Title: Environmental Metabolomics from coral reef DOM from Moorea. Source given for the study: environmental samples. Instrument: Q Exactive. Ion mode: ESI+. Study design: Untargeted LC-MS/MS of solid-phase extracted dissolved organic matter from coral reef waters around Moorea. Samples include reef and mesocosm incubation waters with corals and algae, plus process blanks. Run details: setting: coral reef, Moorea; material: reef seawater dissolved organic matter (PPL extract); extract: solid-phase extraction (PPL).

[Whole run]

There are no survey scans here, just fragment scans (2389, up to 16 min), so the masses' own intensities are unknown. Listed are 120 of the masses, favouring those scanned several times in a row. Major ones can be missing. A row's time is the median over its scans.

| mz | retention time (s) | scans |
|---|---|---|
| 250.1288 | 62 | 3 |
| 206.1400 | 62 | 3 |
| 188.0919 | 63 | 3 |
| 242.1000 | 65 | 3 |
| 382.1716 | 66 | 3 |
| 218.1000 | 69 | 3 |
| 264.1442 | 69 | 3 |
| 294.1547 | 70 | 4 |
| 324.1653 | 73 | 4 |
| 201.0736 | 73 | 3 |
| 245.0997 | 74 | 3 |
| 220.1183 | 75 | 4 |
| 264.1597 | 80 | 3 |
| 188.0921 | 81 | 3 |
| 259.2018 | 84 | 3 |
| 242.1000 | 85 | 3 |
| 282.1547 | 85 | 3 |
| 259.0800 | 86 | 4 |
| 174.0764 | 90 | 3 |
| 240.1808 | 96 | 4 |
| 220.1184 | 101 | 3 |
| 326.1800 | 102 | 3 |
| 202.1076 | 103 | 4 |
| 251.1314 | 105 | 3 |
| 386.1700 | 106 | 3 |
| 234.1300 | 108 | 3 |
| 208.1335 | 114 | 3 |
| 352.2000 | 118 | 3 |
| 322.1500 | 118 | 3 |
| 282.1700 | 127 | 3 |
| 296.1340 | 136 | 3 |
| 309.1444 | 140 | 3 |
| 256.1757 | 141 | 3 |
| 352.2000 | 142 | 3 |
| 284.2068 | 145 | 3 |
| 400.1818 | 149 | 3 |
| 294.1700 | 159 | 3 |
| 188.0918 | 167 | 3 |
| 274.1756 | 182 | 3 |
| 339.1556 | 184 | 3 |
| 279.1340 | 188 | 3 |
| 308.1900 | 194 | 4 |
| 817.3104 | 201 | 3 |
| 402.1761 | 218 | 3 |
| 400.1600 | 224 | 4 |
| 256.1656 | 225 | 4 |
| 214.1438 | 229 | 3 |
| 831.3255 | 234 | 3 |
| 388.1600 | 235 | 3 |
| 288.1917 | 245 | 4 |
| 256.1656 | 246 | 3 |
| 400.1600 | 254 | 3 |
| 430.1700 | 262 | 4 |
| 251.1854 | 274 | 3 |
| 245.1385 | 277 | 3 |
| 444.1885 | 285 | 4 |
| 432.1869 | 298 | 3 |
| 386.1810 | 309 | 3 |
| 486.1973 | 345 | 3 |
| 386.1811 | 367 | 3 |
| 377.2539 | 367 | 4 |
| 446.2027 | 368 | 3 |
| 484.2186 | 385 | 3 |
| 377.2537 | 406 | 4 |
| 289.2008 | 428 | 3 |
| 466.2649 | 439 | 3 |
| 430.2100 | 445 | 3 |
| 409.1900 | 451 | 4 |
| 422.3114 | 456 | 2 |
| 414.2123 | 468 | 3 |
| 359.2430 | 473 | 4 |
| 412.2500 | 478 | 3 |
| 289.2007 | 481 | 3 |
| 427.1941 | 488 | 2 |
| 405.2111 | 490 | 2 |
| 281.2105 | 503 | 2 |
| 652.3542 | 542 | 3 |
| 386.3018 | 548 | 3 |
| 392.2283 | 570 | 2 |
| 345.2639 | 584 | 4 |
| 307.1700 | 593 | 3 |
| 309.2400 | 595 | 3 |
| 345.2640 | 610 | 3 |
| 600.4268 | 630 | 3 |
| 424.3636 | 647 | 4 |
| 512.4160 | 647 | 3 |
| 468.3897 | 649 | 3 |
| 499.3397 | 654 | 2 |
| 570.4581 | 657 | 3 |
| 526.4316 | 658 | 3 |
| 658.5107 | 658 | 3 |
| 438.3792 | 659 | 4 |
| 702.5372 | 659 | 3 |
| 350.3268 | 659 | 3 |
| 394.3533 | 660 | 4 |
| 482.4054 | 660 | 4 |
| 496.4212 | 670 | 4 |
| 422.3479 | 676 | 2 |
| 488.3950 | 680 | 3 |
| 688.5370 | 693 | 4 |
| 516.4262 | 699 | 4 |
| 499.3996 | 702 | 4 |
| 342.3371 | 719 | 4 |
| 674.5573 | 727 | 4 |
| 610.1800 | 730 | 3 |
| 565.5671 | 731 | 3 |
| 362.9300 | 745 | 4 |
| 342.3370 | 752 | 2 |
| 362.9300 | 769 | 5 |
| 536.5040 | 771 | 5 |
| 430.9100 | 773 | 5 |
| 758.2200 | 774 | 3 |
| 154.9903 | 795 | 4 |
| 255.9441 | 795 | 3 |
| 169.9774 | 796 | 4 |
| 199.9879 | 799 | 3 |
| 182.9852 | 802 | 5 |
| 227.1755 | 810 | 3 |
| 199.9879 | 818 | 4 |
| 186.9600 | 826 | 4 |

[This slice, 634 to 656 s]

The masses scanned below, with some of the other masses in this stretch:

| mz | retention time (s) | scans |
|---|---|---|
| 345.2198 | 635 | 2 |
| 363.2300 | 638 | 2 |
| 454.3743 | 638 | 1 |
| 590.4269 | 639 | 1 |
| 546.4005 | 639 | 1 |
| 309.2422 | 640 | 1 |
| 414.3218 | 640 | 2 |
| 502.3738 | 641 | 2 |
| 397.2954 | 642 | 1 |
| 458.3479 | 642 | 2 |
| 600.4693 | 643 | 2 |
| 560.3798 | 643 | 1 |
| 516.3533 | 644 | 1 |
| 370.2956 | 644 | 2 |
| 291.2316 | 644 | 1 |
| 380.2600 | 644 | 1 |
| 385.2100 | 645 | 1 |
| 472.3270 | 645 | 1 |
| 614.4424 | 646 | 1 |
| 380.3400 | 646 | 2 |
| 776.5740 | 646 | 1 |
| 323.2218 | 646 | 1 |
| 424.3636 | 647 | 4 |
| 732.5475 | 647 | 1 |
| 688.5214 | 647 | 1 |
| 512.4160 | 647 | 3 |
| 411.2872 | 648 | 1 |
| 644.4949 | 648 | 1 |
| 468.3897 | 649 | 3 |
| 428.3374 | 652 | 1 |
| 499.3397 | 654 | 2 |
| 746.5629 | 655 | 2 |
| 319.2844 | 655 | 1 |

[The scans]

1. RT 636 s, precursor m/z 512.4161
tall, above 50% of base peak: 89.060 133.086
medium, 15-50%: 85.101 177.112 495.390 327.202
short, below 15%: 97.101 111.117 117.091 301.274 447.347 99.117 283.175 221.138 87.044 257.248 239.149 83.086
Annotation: [M+NH4]+ of C26H54O8; probably Dodecylheptaglycol, CCCCCCCCCCCCOCCOCCOCCOCCOCCOCCOCCO or a near isomer. Estimated probability 0.70. Class: Organooxygen compounds.
Fragment ions: m/z 85.101 C6H13+ | m/z 89.060 C4H9O2+ | m/z 97.101 C7H13+ | m/z 99.117 C7H15+ | m/z 111.117 C8H15+ | m/z 117.091 C6H13O2+ | m/z 133.086 C6H13O3+ | m/z 177.112 C8H17O4+ | m/z 221.138 C10H21O5+ | m/z 283.175 C12H27O7+ | m/z 327.202 C14H31O8+ | m/z 495.390 C26H55O8+ loss of NH3

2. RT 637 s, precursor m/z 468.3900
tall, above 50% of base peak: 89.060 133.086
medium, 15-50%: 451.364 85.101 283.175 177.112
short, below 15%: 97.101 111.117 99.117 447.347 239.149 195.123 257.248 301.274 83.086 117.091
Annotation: Likely formula C24H50O7 ([M+NH4]+, ion C24H54NO7+). Estimated probability 0.82. Class: Organooxygen compounds.
Fragment ions: m/z 85.101 C6H13+ | m/z 97.101 C7H13+ | m/z 99.117 C7H15+ | m/z 111.117 C8H15+ | m/z 195.123 C8H19O5+ | m/z 239.149 C10H23O6+ | m/z 257.248 C16H33O2+ | m/z 283.175 C12H27O7+ | m/z 451.364 C24H51O7+ loss of NH3
Structure candidates for C24H50O7 [M+NH4]+, most likely first: 0.38 Hexaethylene glycol monododecyl ether, CCCCCCCCCCCCOCCOCCOCCOCCOCCOCCO | 0.05 CCCCCCCCCCC(C)OCCOCCOCCOCCOCCOCCO (in silico) | 0.57 not listed

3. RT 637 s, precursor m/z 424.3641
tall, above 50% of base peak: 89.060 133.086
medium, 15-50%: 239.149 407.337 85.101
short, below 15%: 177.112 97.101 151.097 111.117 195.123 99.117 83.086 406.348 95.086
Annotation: [M+NH4]+ of C22H46O6; probably Laureth-5, CCCCCCCCCCCCOCCOCCOCCOCCOCCO or a near isomer. Estimated probability 0.82. Class: Organooxygen compounds.
Fragment ions: m/z 85.101 C6H13+ | m/z 97.101 C7H13+ | m/z 99.117 C7H15+ | m/z 111.117 C8H15+ | m/z 151.097 C6H15O4+ | m/z 195.123 C8H19O5+ | m/z 239.149 C10H23O6+ | m/z 407.337 C22H47O6+ loss of NH3

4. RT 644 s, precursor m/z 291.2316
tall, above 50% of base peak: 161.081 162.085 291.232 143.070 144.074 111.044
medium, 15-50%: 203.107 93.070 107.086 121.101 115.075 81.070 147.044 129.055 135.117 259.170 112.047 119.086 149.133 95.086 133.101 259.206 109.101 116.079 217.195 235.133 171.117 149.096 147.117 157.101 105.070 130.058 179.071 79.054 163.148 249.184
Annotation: Ion formula probably C19H31O2+. Estimated probability 0.85.
Fragment ions: m/z 79.054 C6H7+ | m/z 81.070 C6H9+ | m/z 93.070 C7H9+ | m/z 95.086 C7H11+ | m/z 105.070 C8H9+ | m/z 107.086 C8H11+ | m/z 109.101 C8H13+ | m/z 111.044 C6H7O2+ | m/z 115.075 C6H11O2+ | m/z 119.086 C9H11+ | m/z 121.101 C9H13+ | m/z 133.101 C10H13+ | m/z 135.117 C10H15+ | m/z 147.117 C11H15+ | m/z 149.096 C10H13O+ | m/z 149.133 C11H17+ | m/z 157.101 C12H13+ | m/z 163.148 C12H19+ | m/z 217.195 C16H25+ loss of C3H6O2 | m/z 259.206 C18H27O+ loss of CH4O | m/z 291.232 precursor
Structure candidates for C19H30O2 [M+H]+, most likely first: 0.09 androst-5-en-3beta,17beta-diol, CC12CCC(O)CC1=CCC1C2CCC2(C)C(O)CCC12 | 0.91 not listed

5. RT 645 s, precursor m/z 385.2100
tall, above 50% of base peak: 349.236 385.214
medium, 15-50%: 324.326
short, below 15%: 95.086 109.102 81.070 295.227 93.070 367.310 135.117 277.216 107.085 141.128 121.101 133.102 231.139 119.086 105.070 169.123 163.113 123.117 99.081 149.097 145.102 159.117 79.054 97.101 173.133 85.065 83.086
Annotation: By mass alone: 135.117 C10H15+, 109.102 C8H13+, 107.085 C8H11+, 95.086 C7H11+, 93.070 C7H9+, 81.070 C6H9+. No formula scored well. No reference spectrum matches.

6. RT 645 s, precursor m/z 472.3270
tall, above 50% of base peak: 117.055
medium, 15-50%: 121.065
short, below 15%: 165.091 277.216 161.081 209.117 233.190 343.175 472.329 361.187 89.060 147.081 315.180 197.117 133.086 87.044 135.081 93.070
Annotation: Likely formula C25H42O7 ([M+NH4]+, ion C25H46NO7+). Estimated probability 0.97. Class: Benzene and substituted derivatives.
Fragment ions: m/z 117.055 C5H9O3+ | m/z 121.065 C8H9O+ | m/z 147.081 C10H11O+ | m/z 161.081 C7H13O4+ | m/z 165.091 C10H13O2+ | m/z 197.117 C11H17O3+ | m/z 209.117 C12H17O3+ | m/z 233.190 C16H25O+ | m/z 277.216 C18H29O2+ | m/z 315.180 C16H27O6+ | m/z 343.175 C17H27O7+ | m/z 472.329 precursor
Structure candidates for C25H42O7 [M+NH4]+, most likely first: 0.21 COC(=O)COCCOCCOCCOCCOc1ccc(C(C)(C)CC(C)(C)C)cc1 (in silico) | 0.04 CCCCCCCCc1ccc(OCCOCCOCCOCCOCC(=O)OC)cc1 | 0.75 not listed

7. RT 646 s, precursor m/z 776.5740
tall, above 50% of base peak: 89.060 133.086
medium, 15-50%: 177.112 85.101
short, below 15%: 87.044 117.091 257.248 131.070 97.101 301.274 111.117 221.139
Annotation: Likely formula C38H78O14 ([M+NH4]+, ion C38H82NO14+). Estimated probability 0.91. Class: Organooxygen compounds.
Fragment ions: m/z 85.101 C6H13+ | m/z 87.044 C4H7O2+ | m/z 89.060 C4H9O2+ | m/z 117.091 C6H13O2+ | m/z 133.086 C6H13O3+ | m/z 177.112 C8H17O4+ | m/z 257.248 C16H33O2+

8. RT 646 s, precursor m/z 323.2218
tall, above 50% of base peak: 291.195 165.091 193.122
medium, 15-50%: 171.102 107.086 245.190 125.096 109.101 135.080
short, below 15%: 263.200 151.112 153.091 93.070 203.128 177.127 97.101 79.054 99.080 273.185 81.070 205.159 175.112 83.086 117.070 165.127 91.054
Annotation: Likely formula C19H30O4 ([M+H]+, ion C19H31O4+). Estimated probability 0.97.
Fragment ions: m/z 79.054 C6H7+ | m/z 81.070 C6H9+ | m/z 93.070 C7H9+ | m/z 97.101 C7H13+ | m/z 99.080 C6H11O+ | m/z 107.086 C8H11+ | m/z 109.101 C8H13+ | m/z 125.096 C8H13O+ | m/z 135.080 C9H11O+ | m/z 151.112 C10H15O+ | m/z 153.091 C9H13O2+ | m/z 165.091 C10H13O2+ | m/z 171.102 C9H15O3+ | m/z 175.112 C12H15O+ | m/z 177.127 C12H17O+ | m/z 193.122 C12H17O2+ | m/z 203.128 C10H19O4+ | m/z 205.159 C14H21O+ | m/z 245.190 C17H25O+ loss of C2H6O3 | m/z 263.200 C17H27O2+ loss of C2H4O2 | m/z 273.185 C18H25O2+ | m/z 291.195 C18H27O3+ loss of CH4O

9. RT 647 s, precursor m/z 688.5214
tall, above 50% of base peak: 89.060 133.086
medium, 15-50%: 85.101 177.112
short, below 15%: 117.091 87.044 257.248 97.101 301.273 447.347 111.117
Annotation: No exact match. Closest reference: Polidocanol, CCCCCCCCCCCCOCCOCCOCCOCCOCCOCCOCCOCCOCCO ([M+NH4]+ 600.4681), shifted by +88.0524 (+C4H8O2). So [M+NH4]+ of C34H70O12. The link is tentative.
Fragment ions: m/z 85.101 C6H13+ | m/z 87.044 C4H7O2+ | m/z 89.060 C4H9O2+ | m/z 97.101 C7H13+ | m/z 111.117 C8H15+ | m/z 117.091 C6H13O2+ | m/z 133.086 C6H13O3+ | m/z 177.112 C8H17O4+ | m/z 257.248 C16H33O2+ | m/z 301.273 C18H37O3+

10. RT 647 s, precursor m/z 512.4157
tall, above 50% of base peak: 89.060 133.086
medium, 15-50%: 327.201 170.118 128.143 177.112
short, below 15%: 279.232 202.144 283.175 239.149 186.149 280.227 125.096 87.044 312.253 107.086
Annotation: Composition C26H58NO8+; not identified further. Estimated probability 0.99. Class: Organooxygen compounds.
Fragment ions: m/z 89.060 C4H9O2+ | m/z 133.086 C6H13O3+ | m/z 170.118 C9H16NO2+ | m/z 177.112 C8H17O4+ | m/z 186.149 C10H20NO2+ | m/z 202.144 C10H20NO3+ | m/z 239.149 C10H23O6+ | m/z 279.232 C18H31O2+ | m/z 283.175 C12H27O7+ | m/z 327.201 C14H31O8+

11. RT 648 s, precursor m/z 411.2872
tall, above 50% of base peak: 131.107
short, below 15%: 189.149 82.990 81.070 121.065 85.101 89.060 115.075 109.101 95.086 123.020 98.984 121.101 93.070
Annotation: Composition C25H40NaO3+; not identified further. Another ion of the same compound would help confirm this. Estimated probability 0.91.
Fragment ions: m/z 81.070 C6H9+ | m/z 85.101 C6H13+ | m/z 115.075 C6H11O2+ | m/z 121.065 C8H9O+ | m/z 131.107 C7H15O2+ | m/z 189.149 C10H21O3+

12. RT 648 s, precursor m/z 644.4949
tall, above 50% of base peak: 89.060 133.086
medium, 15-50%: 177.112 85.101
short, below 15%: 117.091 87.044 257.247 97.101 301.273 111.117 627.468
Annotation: Level 3: related to the [M+NH4]+ ion of Polidocanol, CCCCCCCCCCCCOCCOCCOCCOCCOCCOCCOCCOCCOCCO, with +C2H4O (+44.0262 Da). Ion C32H70NO11+, neutral C32H66O11. Treat the relationship as a lead only.
Fragment ions: m/z 85.101 C6H13+ | m/z 87.044 C4H7O2+ | m/z 89.060 C4H9O2+ | m/z 97.101 C7H13+ | m/z 111.117 C8H15+ | m/z 117.091 C6H13O2+ | m/z 133.086 C6H13O3+ | m/z 177.112 C8H17O4+ | m/z 257.247 C16H33O2+ | m/z 301.273 C18H37O3+ | m/z 627.468 C32H67O11+ loss of NH3

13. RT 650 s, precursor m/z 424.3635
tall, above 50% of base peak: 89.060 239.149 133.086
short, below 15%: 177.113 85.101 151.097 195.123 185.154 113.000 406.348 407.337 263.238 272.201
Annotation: [M+NH4]+ of C22H46O6; probably Laureth-5, CCCCCCCCCCCCOCCOCCOCCOCCOCCO or a near isomer. Estimated probability 0.79. Class: Organooxygen compounds.
Fragment ions: m/z 85.101 C6H13+ | m/z 151.097 C6H15O4+ | m/z 185.154 C11H21O2+ | m/z 195.123 C8H19O5+ | m/z 239.149 C10H23O6+ | m/z 407.337 C22H47O6+ loss of NH3

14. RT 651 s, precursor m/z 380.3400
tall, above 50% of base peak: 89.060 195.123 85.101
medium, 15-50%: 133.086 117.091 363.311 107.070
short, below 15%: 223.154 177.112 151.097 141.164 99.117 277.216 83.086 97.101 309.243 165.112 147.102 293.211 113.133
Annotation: By mass alone: 151.097 C6H15O4+, 141.164 C10H21+, 133.086 C6H13O3+, 117.091 C6H13O2+, 107.070 C4H11O3+, 99.117 C7H15+, 89.060 C4H9O2+, 85.101 C6H13+. Often a marker: 133.086 (polyethylene glycol unit), 89.060 (polyethylene glycol unit); isomers are possible. No formula scored well. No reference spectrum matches.

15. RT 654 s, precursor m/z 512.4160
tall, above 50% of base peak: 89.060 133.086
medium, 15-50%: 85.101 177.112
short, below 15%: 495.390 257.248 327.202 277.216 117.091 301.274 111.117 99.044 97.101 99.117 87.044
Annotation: [M+NH4]+ of C26H54O8; probably Dodecylheptaglycol, CCCCCCCCCCCCOCCOCCOCCOCCOCCOCCOCCO or a near isomer. Estimated probability 0.70. Class: Organooxygen compounds.
Fragment ions: m/z 85.101 C6H13+ | m/z 89.060 C4H9O2+ | m/z 99.044 C5H7O2+ | m/z 111.117 C8H15+ | m/z 117.091 C6H13O2+ | m/z 133.086 C6H13O3+ | m/z 177.112 C8H17O4+ | m/z 257.248 C16H33O2+ | m/z 277.216 C18H29O2+ | m/z 327.202 C14H31O8+ | m/z 495.390 C26H55O8+ loss of NH3

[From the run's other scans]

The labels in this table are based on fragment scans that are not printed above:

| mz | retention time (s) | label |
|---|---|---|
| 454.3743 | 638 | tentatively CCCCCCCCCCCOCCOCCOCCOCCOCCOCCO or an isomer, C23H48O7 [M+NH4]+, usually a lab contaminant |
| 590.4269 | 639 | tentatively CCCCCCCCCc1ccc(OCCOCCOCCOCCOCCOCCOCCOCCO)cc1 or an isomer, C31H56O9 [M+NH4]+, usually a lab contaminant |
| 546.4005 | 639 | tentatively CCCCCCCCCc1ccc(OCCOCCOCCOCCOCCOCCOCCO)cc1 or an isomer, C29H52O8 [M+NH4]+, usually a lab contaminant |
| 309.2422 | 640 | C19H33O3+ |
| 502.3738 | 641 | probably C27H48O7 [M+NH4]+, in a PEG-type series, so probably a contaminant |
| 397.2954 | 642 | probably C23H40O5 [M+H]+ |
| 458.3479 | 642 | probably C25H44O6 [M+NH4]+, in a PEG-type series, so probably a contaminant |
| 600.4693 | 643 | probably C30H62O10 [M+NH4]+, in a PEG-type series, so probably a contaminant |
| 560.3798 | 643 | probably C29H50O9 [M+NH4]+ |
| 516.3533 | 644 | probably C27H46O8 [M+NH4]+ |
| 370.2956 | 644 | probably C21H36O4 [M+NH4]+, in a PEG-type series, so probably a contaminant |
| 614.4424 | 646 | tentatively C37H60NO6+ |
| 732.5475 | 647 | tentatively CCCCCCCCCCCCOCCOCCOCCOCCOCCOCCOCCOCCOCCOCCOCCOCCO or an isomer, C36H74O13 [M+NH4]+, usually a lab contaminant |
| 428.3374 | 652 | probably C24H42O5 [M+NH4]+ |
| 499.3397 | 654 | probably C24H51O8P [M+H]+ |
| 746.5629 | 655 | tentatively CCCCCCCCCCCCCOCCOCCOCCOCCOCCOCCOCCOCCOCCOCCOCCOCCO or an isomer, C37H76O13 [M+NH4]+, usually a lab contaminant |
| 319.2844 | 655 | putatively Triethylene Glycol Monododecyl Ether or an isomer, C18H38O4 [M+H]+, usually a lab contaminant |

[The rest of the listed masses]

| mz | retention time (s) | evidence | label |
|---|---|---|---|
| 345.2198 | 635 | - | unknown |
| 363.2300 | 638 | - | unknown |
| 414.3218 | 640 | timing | probably [M+NH4]+ of the molecule that gives 397.2954 (C23H40O5) |
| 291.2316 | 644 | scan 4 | tentatively C19H31O2+ |
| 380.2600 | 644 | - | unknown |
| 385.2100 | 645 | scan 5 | unknown |
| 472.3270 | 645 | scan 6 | probably C25H42O7 [M+NH4]+ |
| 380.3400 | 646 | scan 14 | unknown |
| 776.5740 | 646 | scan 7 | probably C38H78O14 [M+NH4]+, in a PEG-type series, so probably a contaminant |
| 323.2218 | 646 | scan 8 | probably C19H30O4 [M+H]+ |
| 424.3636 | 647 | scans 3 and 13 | likely Laureth-5 or an isomer, C22H46O6 [M+NH4]+, usually a lab contaminant |
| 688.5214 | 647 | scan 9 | probably C34H70O12 [M+NH4]+, in a PEG-type series, so probably a contaminant |
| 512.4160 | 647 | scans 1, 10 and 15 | likely Dodecylheptaglycol or an isomer, C26H54O8 [M+NH4]+, usually a lab contaminant |
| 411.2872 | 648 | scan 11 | probably C25H40NaO3+ |
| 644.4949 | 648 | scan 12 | probably C32H66O11 [M+NH4]+, in a PEG-type series, so probably a contaminant |
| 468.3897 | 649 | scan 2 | probably C24H50O7 [M+NH4]+, in a PEG-type series, so probably a contaminant |

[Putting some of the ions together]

- At 642 s, 2 masses probably come from one molecule, C23H40O5: 397.2954 [M+H]+ and 414.3218 [M+NH4]+.